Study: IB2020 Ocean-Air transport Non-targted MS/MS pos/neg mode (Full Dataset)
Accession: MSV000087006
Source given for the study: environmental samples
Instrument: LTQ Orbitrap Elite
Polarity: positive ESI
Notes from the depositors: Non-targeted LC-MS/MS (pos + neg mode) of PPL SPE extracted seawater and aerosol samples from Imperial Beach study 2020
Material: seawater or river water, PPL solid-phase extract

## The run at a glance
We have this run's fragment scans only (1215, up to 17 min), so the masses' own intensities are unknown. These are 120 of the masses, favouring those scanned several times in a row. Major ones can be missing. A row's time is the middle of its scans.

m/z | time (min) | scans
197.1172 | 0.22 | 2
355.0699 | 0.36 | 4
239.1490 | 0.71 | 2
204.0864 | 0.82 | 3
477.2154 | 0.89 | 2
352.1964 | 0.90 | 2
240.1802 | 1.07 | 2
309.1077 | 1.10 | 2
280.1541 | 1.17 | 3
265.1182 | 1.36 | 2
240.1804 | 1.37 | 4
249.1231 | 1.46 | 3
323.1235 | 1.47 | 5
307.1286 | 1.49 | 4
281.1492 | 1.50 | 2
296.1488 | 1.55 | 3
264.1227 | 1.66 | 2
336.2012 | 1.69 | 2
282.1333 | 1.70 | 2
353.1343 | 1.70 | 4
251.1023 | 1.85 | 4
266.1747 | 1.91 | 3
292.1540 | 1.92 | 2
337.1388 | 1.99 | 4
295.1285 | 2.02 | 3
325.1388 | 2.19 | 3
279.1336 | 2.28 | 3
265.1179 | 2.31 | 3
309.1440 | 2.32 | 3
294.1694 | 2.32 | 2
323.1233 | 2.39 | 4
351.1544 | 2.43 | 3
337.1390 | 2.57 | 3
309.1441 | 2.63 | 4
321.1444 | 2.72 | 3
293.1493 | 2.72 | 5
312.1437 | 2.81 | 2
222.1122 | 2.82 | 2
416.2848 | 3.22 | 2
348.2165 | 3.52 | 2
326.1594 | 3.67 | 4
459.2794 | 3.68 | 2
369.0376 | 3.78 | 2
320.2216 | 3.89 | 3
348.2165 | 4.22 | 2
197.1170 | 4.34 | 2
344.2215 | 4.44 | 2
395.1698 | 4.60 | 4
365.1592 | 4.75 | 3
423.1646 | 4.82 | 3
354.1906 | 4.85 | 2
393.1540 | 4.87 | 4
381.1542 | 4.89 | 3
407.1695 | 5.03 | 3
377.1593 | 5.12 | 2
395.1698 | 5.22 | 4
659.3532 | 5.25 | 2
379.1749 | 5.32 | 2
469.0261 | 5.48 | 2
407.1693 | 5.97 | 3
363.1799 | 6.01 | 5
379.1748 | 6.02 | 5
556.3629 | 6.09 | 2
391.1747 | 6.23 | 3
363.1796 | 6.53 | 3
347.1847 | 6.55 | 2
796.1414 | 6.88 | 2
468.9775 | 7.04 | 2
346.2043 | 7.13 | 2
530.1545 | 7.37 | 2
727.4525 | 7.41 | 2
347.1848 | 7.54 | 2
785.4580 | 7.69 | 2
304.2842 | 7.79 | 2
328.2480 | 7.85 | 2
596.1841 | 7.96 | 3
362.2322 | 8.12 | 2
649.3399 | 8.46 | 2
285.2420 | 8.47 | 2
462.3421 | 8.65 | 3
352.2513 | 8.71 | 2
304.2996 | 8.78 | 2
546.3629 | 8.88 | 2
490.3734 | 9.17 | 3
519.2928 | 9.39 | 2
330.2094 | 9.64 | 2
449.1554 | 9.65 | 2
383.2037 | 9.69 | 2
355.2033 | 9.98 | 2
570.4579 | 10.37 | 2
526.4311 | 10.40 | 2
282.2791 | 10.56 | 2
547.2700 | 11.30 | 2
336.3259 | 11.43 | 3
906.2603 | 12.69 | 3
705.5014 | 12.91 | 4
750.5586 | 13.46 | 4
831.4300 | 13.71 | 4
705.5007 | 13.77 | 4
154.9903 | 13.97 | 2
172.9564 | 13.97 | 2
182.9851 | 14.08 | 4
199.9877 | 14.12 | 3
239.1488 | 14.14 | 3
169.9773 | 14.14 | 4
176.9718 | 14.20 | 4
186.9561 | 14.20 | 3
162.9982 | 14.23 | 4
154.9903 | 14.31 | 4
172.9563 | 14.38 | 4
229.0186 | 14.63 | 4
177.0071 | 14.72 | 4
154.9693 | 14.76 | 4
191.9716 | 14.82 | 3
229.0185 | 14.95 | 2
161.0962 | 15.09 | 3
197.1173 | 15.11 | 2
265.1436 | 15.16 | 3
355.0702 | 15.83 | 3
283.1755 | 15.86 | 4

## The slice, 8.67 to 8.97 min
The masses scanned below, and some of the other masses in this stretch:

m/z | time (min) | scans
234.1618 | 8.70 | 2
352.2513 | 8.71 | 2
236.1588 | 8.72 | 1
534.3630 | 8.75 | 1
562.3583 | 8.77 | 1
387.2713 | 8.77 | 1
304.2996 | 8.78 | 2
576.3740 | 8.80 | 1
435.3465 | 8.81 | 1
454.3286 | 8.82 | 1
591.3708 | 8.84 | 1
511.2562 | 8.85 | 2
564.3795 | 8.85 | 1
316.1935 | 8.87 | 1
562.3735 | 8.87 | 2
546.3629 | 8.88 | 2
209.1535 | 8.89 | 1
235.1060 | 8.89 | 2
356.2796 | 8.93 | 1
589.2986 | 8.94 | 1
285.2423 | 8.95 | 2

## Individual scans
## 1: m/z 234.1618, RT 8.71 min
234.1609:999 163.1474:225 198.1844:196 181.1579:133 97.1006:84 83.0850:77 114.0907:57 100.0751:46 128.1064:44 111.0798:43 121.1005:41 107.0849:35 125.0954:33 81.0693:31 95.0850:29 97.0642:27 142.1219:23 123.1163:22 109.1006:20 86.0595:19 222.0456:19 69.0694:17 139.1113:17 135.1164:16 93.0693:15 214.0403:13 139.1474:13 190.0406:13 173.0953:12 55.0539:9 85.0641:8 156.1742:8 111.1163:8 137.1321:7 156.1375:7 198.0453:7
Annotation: Ion formula probably C12H25ClNO+.
Peak assignments: 69.0694: C5H9+; 81.0693: C6H9+; 83.0850: C6H11+; 86.0595: C4H8NO+; 93.0693: C7H9+; 95.0850: C7H11+; 97.0642: C6H9O+; 97.1006: C7H13+; 100.0751: C5H10NO+; 107.0849: C8H11+; 109.1006: C8H13+; 111.0798: C7H11O+; 114.0907: C6H12NO+; 121.1005: C9H13+; 123.1163: C9H15+; 125.0954: C8H13O+; 128.1064: C7H14NO+; 139.1474: C10H19+ (C2H6ClNO lost); 142.1219: C8H16NO+ (C4H9Cl lost); 198.1844: C12H24NO+ (HCl lost); 234.1609: C12H25ClNO+ (precursor)

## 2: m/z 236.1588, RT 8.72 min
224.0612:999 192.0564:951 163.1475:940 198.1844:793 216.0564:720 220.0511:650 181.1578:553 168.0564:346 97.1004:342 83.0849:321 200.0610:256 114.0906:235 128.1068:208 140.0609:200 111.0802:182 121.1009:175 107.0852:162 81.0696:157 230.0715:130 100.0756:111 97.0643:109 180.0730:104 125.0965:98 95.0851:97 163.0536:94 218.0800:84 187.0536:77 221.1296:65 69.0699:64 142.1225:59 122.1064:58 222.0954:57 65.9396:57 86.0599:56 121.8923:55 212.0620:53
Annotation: Ion formula probably C12H25ClNO+. The selected precursor is its M+2 isotope peak.

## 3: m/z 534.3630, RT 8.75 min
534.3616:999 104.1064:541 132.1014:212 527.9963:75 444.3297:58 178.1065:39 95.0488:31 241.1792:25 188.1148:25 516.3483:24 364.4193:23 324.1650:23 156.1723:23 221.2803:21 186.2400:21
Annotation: Ion formula probably C27H52NO9+.
Peak assignments: 95.0488: C6H7O+; 104.1064: C5H14NO+; 132.1014: C6H14NO2+; 178.1065: C7H16NO4+; 241.1792: C14H25O3+; 444.3297: C24H46NO6+ (C3H6O3 lost); 534.3616: C27H52NO9+ (precursor)

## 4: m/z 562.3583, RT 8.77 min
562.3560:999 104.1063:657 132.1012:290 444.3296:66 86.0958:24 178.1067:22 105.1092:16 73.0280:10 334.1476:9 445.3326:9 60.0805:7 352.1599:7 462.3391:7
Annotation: Fragments with one fitting formula: 132.1012 C6H14NO2+, 104.1063 C5H14NO+. Commonly read as 104.1063 (choline), though other structures fit. Formula candidates: C28H52NO10+, score 0.85. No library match.

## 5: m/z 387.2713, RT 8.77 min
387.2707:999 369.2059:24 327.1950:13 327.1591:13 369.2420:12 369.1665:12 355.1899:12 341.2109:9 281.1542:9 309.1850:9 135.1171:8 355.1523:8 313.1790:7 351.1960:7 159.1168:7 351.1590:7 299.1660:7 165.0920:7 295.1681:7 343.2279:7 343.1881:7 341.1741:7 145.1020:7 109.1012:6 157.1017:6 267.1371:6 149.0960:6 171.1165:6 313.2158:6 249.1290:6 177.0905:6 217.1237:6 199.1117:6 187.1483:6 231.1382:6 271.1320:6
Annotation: Ion formula probably C19H40NaO6+. This ion alone may not settle the call.

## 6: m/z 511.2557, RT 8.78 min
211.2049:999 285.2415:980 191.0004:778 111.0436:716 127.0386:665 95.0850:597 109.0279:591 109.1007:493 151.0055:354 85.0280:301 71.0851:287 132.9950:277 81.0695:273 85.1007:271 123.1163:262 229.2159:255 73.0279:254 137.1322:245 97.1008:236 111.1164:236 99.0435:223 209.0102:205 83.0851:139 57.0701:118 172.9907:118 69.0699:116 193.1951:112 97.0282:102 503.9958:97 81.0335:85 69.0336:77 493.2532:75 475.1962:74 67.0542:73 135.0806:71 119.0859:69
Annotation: Tentatively the lipid SQMG 14:0 (C23H44O11S, [M+H-H2O]+).
Peak assignments: 57.0701: C4H9+; 67.0542: C5H7+; 69.0336: C4H5O+; 69.0699: C5H9+; 71.0851: C5H11+; 73.0279: C3H5O2+; 81.0335: C5H5O+; 81.0695: C6H9+; 83.0851: C6H11+; 85.0280: C4H5O2+; 85.1007: C6H13+; 95.0850: C7H11+; 97.0282: C5H5O2+; 97.1008: C7H13+; 99.0435: C5H7O2+; 109.0279: C6H5O2+; 109.1007: C8H13+; 111.0436: C6H7O2+; 111.1164: C8H15+; 119.0859: C9H11+; 123.1163: C9H15+; 127.0386: C6H7O3+; 132.9950: C4H5O3S+; 135.0806: C9H11O+; 137.1322: C10H17+; 151.0055: C4H7O4S+; 191.0004: C6H7O5S+; 193.1951: C14H25+; 209.0102: C6H9O6S+; 211.2049: C14H27O+; 229.2159: C14H29O2+; 285.2415: C17H33O3+

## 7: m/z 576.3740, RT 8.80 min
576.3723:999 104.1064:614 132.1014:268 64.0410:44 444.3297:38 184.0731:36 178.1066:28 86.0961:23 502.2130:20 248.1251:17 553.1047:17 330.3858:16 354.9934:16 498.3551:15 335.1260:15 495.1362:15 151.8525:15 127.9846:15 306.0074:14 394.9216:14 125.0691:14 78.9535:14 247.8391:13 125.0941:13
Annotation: Ion formula probably C29H54NO10+. This ion alone may not settle the call.
Peak assignments: 178.1066: C7H16NO4+; 444.3297: C24H46NO6+; 576.3723: C29H54NO10+ (precursor)

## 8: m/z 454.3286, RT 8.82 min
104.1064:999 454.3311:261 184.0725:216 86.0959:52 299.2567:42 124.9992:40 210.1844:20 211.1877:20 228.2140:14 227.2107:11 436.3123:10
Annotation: Probably LPC O-14:0, C22H48NO6P, as [M+H]+.
Peak assignments: 86.0959: C5H12N+; 104.1064: C5H14NO+; 184.0725: C5H15NO4P+; 299.2567: C18H35O3+; 454.3311: C22H49NO6P+ (precursor)

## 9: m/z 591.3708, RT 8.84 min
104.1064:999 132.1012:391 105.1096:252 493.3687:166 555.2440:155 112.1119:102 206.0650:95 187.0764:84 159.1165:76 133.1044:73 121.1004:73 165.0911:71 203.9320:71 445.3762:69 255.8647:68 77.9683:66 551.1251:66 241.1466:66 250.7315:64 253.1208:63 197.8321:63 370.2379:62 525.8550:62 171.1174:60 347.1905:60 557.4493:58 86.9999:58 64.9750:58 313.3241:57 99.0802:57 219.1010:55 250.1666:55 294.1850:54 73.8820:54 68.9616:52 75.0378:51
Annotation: Fragments with one fitting formula: 159.1165 C12H15+, 132.1012 C6H14NO2+, 121.1004 C9H13+, 112.1119 C7H14N+, 104.1064 C5H14NO+, 99.0802 C6H11O+. Commonly read as 104.1064 (choline), though other structures fit. Formula: undetermined. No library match.

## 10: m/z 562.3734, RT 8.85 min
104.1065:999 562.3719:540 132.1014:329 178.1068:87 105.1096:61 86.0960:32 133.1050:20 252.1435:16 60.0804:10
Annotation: [M+H]+ of C32H51NO7; a weak lead is LDGCC 22:6, CCC=CCC=CCC=CCC=CCC=CCC=CCCC(=O)OCC(O)COC(OCC[N+](C)(C)C)C(=O)[O-] or something close to it.
Peak assignments: 104.1065: C5H14NO+; 132.1014: C6H14NO2+; 178.1068: C7H16NO4+; 562.3719: C32H52NO7+ (precursor)

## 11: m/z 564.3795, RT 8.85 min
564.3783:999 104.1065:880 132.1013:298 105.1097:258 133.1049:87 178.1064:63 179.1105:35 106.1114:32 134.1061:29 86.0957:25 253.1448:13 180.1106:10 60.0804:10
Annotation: Fragments with one fitting formula: 132.1013 C6H14NO2+, 104.1065 C5H14NO+. Commonly read as 104.1065 (choline), though other structures fit. Formula candidates: C34H50N3O4+, score 0.19. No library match.

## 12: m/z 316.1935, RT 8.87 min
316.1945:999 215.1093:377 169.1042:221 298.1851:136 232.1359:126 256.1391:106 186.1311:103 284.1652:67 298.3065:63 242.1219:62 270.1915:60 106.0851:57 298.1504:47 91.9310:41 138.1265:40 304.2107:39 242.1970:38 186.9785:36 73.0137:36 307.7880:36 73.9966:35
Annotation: Ion C16H30NO3S+, likely [M+H]+ of C16H29NO3S; structure open. A better scan would help confirm this.
Peak assignments: 106.0851: C4H12NO2+; 138.1265: C9H16N+; 169.1042: C10H17S+; 186.1311: C10H20NS+; 215.1093: C11H19O2S+; 232.1359: C11H22NO2S+ (C5H8O lost); 316.1945: C16H30NO3S+ (precursor)

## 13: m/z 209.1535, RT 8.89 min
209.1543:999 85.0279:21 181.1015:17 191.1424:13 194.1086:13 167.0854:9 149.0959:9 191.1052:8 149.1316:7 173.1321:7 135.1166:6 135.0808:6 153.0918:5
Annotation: Neutral losses: H2O to 191.1424, 2 H2O to 173.1321, C2H4O2 to 149.1316. Fragments with one fitting formula: 149.1316 C11H17+, 149.0959 C10H13O+, 135.1166 C10H15+, 85.0279 C4H5O2+. Formula: undetermined. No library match.

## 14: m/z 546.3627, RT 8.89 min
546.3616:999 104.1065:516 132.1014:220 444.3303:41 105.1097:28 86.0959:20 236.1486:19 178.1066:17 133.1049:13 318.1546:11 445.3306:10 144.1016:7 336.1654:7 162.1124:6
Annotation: Formula candidates: C28H52NO9+, score 0.65. Under C28H52NO9+: assigned ions: 444.3303 C24H46NO6+, 132.1014 C6H14NO2+, 104.1065 C5H14NO+. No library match.

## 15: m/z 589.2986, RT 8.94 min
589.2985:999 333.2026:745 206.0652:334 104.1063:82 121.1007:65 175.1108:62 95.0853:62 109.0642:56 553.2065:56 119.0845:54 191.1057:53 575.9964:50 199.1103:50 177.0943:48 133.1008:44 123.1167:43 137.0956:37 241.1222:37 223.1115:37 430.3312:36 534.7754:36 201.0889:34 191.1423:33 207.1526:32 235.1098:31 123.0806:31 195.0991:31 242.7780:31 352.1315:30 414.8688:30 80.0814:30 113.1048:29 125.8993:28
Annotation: Ion formula probably C30H46NaO10+. A better scan would help confirm this.
Peak assignments: 95.0853: C7H11+; 109.0642: C7H9O+; 119.0845: C9H11+; 121.1007: C9H13+; 123.0806: C8H11O+; 123.1167: C9H15+; 133.1008: C10H13+; 137.0956: C9H13O+; 175.1108: C12H15O+; 191.1057: C12H15O2+; 191.1423: C13H19O+; 195.0991: C9H16NaO3+; 199.1103: C14H15O+; 223.1115: C16H15O+; 235.1098: C17H15O+; 241.1222: C16H17O2+; 333.2026: C18H30NaO4+; 589.2985: C30H46NaO10+ (precursor)

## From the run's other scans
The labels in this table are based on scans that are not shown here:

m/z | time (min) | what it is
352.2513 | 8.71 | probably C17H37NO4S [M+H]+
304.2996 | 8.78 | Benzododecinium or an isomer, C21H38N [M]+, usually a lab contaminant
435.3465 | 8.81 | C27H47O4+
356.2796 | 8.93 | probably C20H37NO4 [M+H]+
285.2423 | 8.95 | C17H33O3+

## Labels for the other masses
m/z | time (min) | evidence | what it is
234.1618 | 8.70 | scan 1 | tentatively C12H25ClNO+
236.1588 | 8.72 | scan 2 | perhaps an isotope peak of C12H25ClNO+
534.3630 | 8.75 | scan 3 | tentatively C27H52NO9+
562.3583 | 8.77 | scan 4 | unknown
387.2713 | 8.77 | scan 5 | tentatively C19H40NaO6+
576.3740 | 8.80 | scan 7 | tentatively C29H54NO10+
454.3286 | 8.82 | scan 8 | likely LPC O-14:0, C22H48NO6P [M+H]+
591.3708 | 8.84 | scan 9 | unknown
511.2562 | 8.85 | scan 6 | tentatively SQMG 14:0, C23H44O11S [M+H-H2O]+
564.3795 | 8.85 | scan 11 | unknown
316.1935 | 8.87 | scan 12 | probably C16H29NO3S [M+H]+
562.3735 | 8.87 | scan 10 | tentatively LDGCC 22:6 or an isomer, C32H51NO7 [M+H]+
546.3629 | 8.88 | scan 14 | unknown
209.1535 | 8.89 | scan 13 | unknown
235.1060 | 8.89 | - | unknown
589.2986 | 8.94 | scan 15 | tentatively C30H46NaO10+